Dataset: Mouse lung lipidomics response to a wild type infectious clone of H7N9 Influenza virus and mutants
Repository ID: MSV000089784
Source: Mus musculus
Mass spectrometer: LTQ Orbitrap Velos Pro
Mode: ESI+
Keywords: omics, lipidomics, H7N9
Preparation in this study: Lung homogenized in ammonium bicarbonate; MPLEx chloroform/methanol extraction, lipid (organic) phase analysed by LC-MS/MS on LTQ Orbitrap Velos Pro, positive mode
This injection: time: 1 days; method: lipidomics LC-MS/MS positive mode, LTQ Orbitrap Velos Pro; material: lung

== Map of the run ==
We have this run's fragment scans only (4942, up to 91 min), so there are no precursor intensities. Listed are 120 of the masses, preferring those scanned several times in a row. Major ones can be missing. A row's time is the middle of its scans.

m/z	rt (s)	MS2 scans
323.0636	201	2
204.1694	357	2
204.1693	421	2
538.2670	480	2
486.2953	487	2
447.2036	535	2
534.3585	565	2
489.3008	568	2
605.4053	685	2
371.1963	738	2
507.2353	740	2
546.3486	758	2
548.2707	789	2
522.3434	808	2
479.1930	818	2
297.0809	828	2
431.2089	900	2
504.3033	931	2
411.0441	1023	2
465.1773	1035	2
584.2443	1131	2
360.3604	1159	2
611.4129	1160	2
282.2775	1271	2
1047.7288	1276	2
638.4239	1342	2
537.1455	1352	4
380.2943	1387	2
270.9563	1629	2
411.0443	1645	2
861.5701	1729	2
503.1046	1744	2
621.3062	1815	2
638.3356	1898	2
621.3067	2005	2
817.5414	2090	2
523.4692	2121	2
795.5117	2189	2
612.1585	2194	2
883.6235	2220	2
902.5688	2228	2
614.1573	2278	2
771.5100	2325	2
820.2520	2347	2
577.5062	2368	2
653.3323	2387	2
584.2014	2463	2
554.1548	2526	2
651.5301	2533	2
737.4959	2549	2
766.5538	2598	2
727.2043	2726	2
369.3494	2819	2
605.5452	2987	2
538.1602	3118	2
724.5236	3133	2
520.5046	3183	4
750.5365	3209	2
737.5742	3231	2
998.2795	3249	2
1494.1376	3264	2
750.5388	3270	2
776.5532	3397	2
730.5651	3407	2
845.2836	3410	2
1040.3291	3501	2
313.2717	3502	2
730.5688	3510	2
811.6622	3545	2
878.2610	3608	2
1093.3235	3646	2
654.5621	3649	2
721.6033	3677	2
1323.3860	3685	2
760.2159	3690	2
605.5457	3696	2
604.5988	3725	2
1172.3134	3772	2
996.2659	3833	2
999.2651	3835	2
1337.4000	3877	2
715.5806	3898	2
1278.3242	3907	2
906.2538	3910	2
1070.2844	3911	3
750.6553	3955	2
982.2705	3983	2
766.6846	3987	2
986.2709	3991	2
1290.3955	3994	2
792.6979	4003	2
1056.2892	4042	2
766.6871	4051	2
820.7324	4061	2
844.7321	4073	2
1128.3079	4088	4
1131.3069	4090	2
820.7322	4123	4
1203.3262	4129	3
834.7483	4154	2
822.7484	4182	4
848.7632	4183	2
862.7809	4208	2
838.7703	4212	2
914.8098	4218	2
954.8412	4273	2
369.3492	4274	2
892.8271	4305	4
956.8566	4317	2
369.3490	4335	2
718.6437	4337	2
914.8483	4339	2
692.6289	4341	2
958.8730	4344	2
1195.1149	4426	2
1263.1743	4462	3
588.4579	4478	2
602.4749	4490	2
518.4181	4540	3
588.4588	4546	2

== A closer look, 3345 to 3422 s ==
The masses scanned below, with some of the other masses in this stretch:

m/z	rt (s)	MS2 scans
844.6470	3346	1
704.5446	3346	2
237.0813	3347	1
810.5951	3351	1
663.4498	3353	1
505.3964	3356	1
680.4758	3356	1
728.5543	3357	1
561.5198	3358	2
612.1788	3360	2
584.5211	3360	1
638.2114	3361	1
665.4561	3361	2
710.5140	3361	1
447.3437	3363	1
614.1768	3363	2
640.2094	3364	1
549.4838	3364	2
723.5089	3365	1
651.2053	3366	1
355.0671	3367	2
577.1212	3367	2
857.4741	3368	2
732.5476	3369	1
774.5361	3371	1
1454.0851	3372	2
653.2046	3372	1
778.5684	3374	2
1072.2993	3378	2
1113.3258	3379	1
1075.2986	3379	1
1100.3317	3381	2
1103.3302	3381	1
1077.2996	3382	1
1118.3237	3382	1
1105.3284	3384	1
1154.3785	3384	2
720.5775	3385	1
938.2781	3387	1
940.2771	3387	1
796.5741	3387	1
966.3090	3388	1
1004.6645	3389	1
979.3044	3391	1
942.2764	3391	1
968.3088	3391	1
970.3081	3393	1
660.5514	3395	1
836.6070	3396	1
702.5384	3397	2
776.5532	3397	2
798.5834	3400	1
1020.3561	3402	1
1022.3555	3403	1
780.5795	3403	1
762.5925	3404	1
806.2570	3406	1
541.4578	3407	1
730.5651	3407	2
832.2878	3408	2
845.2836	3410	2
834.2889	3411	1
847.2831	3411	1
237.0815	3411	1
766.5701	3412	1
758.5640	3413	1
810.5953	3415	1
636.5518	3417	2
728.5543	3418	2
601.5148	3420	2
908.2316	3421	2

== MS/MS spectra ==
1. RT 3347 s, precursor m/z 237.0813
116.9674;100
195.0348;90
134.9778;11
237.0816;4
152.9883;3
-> Reads as inorganic or metal-containing ion. (p = 0.93)

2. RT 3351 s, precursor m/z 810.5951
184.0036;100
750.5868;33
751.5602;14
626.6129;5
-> Tentative composition C46H85NO8P+. A better scan would help confirm this.

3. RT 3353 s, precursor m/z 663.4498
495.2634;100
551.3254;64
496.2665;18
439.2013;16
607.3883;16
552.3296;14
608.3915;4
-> [M+H]+ of C42H63O4P; probably Tris(2,4-di-tert-butylphenyl)phosphate, CC(C)(C)c1ccc(OP(=O)(Oc2ccc(C(C)(C)C)cc2C(C)(C)C)Oc2ccc(C(C)(C)C)cc2C(C)(C)C)c(C(C)(C)C)c1 or a near isomer. (p = 0.75). Class: Organic phosphoric acids and derivatives.
Possible structures for C42H63O4P [M+H]+ (probability): Tris(2,4-di-tert-butylphenyl)phosphate, CC(C)(C)c1ccc(OP(=O)(Oc2ccc(C(C)(C)C)cc2C(C)(C)C)Oc2ccc(C(C)(C)C)cc2C(C)(C)C)c(C(C)(C)C)c1, p=0.42; none of these, p=0.58

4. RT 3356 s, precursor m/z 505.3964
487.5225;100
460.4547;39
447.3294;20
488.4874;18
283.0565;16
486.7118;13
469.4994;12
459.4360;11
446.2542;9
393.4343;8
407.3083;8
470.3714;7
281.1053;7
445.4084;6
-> Tentative composition C30H53N2O4+. A better scan would help confirm this. Much of the strong signal is not assigned to this ion.

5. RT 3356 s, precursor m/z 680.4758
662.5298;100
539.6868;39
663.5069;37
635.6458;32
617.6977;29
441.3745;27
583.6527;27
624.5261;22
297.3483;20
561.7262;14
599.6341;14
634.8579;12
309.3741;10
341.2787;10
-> Tentative composition C42H67NO4P+. This ion alone may not settle the call. Much of the strong signal is not assigned to this ion.

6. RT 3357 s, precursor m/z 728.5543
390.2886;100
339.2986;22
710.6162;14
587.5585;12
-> Likely formula C41H78NO7P ([M+H]+, ion C41H79NO7P+). (p = 0.92) Class: Glycerophospholipids. A better scan would help confirm this.

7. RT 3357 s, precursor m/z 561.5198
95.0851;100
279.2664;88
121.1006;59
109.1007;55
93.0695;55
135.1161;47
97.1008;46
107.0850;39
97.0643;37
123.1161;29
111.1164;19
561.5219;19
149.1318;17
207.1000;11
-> Assigned product ions: 279.2664 C19H35O+, 121.1006 C9H13+, 95.0851 C7H11+. Likely formula C37H68O3 ([M+H]+, ion C37H69O3+). (p = 0.80)

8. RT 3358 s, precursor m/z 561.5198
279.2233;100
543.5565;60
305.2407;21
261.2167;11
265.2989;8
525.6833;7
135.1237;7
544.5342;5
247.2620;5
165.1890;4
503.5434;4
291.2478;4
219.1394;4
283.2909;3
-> Tentative composition C37H69O3+. A better scan would help confirm this. Much of the strong signal is not assigned to this ion.

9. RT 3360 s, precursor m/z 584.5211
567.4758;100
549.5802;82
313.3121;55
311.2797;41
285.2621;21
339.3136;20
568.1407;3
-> Tentative composition C35H70NO5+. Much of the strong signal is not assigned to this ion.

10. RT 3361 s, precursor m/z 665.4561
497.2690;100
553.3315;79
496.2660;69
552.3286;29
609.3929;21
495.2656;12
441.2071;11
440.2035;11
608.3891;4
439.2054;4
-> Tentative composition C42H64O4P+. What was isolated is the M+2 isotope of that ion.

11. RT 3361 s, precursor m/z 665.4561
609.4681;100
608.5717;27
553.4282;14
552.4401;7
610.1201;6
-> Tentative composition C42H64O4P+. What was isolated is the M+2 isotope of that ion.

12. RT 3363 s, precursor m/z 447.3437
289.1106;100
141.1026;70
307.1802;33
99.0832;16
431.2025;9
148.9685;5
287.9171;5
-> Tentative composition C28H47O4+. Much of the strong signal is not assigned to this ion.

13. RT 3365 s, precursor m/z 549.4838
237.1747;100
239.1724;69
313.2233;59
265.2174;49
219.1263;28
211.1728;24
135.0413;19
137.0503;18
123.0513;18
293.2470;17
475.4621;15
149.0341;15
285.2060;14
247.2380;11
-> The ion is C35H65O4+. A better scan would help confirm this.

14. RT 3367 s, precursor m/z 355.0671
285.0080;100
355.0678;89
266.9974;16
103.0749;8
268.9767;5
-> Reads as siloxane background ion. (p = 0.95)

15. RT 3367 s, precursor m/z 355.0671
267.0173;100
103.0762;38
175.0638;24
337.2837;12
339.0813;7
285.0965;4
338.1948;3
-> Reads as siloxane background ion. A better scan would help confirm this. (p = 0.93)

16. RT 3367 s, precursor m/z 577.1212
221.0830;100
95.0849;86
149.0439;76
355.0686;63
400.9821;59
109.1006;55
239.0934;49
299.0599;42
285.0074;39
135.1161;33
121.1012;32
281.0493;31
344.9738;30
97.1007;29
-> Small ions: 149.0439 C5H9O5+, 135.1161 C10H15+, 121.1012 C9H13+, 109.1006 C8H13+, 95.0849 C7H11+.

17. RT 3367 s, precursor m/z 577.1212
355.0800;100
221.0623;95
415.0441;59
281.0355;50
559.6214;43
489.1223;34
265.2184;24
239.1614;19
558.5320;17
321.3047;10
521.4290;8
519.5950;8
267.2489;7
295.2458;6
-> Reads as siloxane background ion. A better scan would help confirm this. (p = 0.93)

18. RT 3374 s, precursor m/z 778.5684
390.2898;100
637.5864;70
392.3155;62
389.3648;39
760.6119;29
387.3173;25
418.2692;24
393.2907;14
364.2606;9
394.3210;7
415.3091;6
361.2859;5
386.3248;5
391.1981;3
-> A weak lead: PE 40:4, C45H82NO8P, [M+H-H2O]+. (p = 0.53)

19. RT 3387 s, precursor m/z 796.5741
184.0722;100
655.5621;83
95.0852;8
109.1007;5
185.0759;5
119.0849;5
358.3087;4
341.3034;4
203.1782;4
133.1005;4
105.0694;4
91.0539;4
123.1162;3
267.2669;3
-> Small ions: 109.1007 C8H13+, 95.0852 C7H11+.

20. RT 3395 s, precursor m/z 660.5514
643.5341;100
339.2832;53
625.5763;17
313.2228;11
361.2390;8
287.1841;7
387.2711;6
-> The ion is C41H74NO5+. A better scan would help confirm this.

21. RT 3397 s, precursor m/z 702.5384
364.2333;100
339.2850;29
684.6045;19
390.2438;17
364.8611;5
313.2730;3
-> The ion is C39H77NO7P+. A better scan would help confirm this.

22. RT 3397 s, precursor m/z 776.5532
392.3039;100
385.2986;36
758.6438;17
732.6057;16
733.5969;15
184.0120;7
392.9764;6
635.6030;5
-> The ion is C45H79NO7P+. (p = 0.97) Class: Glycerophospholipids. A better scan would help confirm this.

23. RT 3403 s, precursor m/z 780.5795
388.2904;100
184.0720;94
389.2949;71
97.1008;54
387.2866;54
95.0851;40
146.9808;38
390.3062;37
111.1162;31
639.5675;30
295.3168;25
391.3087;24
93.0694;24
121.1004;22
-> Small ions: 121.1004 C9H13+, 111.1162 C8H15+, 97.1008 C7H13+, 95.0851 C7H11+, 93.0694 C7H9+.

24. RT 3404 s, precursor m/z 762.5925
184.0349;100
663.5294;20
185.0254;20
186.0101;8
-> Tentative composition C42H85NO8P+. A better scan would help confirm this. (p = 0.65)

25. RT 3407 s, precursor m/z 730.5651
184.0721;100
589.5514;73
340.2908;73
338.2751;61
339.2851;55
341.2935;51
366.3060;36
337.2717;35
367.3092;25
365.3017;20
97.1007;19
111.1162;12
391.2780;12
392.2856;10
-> Small ions: 111.1162 C8H15+, 97.1007 C7H13+.

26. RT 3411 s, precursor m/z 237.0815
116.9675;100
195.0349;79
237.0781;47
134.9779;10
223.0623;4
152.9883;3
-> Reads as inorganic or metal-containing ion. (p = 0.93)

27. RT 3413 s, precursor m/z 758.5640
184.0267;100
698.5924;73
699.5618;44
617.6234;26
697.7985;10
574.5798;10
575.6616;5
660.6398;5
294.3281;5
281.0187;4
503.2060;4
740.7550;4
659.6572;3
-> Tentative composition C42H81NO8P+. A better scan would help confirm this.

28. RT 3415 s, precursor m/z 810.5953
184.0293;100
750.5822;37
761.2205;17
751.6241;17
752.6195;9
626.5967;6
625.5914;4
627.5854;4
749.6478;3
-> Likely formula C46H84NO8P ([M+H]+, ion C46H85NO8P+). (p = 0.73) Class: Glycerophospholipids.

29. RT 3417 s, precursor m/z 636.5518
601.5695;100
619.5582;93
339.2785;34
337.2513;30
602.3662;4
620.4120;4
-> The ion is C39H74NO5+. A better scan would help confirm this.

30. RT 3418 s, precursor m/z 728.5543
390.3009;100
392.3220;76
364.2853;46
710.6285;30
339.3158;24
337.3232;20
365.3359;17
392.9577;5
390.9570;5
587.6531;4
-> The ion is C41H79NO7P+. A better scan would help confirm this.

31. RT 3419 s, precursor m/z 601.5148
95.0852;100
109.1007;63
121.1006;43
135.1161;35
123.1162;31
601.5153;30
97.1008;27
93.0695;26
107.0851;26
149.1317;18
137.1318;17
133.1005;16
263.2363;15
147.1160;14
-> Fragments: 121.1006 C9H13+, 109.1007 C8H13+, 95.0852 C7H11+. Tentative composition C39H69O4+. (p = 0.85)

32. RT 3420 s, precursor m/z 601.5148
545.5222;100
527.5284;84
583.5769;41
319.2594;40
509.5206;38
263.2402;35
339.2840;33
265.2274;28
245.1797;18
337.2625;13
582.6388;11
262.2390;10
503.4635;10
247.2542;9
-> Tentative composition C39H69O4+. Much of the strong signal is not assigned to this ion.

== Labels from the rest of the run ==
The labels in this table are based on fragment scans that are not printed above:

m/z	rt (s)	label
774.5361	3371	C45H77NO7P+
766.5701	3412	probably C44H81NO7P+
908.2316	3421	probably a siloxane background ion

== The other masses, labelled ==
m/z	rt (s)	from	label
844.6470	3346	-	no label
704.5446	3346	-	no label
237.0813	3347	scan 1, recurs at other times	probably an inorganic or metal-containing ion (perhaps background, or a peak's tail)
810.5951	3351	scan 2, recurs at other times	tentatively C46H85NO8P+ (perhaps background, or a peak's tail)
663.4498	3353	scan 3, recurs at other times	likely Tris(2,4-di-tert-butylphenyl)phosphate or an isomer, C42H63O4P [M+H]+, usually a lab contaminant (perhaps background, or a peak's tail)
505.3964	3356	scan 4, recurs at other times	tentatively C30H53N2O4+ (the spectrum may be mixed) (perhaps background, or a peak's tail)
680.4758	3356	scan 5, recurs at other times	tentatively C42H67NO4P+ (the spectrum may be mixed) (perhaps background, or a peak's tail)
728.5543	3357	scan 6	probably C41H78NO7P [M+H]+
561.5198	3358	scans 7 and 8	probably C37H68O3 [M+H]+
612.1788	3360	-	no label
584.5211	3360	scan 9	tentatively C35H70NO5+ (the spectrum may be mixed)
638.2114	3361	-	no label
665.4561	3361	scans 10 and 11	perhaps an isotope peak of C42H64O4P+
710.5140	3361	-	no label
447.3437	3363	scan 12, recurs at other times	tentatively C28H47O4+ (the spectrum may be mixed) (perhaps background, or a peak's tail)
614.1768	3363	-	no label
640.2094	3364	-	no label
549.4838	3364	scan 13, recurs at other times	probably C35H65O4+ (perhaps background, or a peak's tail)
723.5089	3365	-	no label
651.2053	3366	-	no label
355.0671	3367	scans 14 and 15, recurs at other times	probably a siloxane background ion (perhaps background, or a peak's tail)
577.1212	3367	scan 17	probably a siloxane background ion
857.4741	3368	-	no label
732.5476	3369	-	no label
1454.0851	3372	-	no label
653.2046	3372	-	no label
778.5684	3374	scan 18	tentatively PE 40:4, C45H82NO8P [M+H-H2O]+
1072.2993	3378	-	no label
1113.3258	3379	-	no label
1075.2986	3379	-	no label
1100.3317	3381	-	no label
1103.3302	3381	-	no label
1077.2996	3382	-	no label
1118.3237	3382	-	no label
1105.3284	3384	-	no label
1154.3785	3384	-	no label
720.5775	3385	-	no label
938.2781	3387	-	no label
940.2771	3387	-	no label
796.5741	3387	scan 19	no label
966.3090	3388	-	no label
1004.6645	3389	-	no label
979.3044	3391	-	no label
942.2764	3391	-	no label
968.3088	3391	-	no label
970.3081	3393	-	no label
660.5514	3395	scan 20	probably C41H74NO5+
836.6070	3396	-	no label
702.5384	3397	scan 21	probably C39H77NO7P+
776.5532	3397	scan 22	probably C45H79NO7P+
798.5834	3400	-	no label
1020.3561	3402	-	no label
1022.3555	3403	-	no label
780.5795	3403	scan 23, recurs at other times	no label (perhaps background, or a peak's tail)
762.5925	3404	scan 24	tentatively C42H85NO8P+
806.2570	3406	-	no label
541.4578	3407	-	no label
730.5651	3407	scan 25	no label
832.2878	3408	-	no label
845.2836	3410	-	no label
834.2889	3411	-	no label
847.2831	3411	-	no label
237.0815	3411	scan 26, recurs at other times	probably an inorganic or metal-containing ion (perhaps background, or a peak's tail)
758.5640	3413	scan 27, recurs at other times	tentatively C42H81NO8P+ (perhaps background, or a peak's tail)
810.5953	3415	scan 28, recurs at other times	probably C46H84NO8P [M+H]+ (perhaps background, or a peak's tail)
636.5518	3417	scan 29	probably C39H74NO5+
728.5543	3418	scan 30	probably C41H79NO7P+
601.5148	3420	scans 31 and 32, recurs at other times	tentatively C39H69O4+ (perhaps background, or a peak's tail)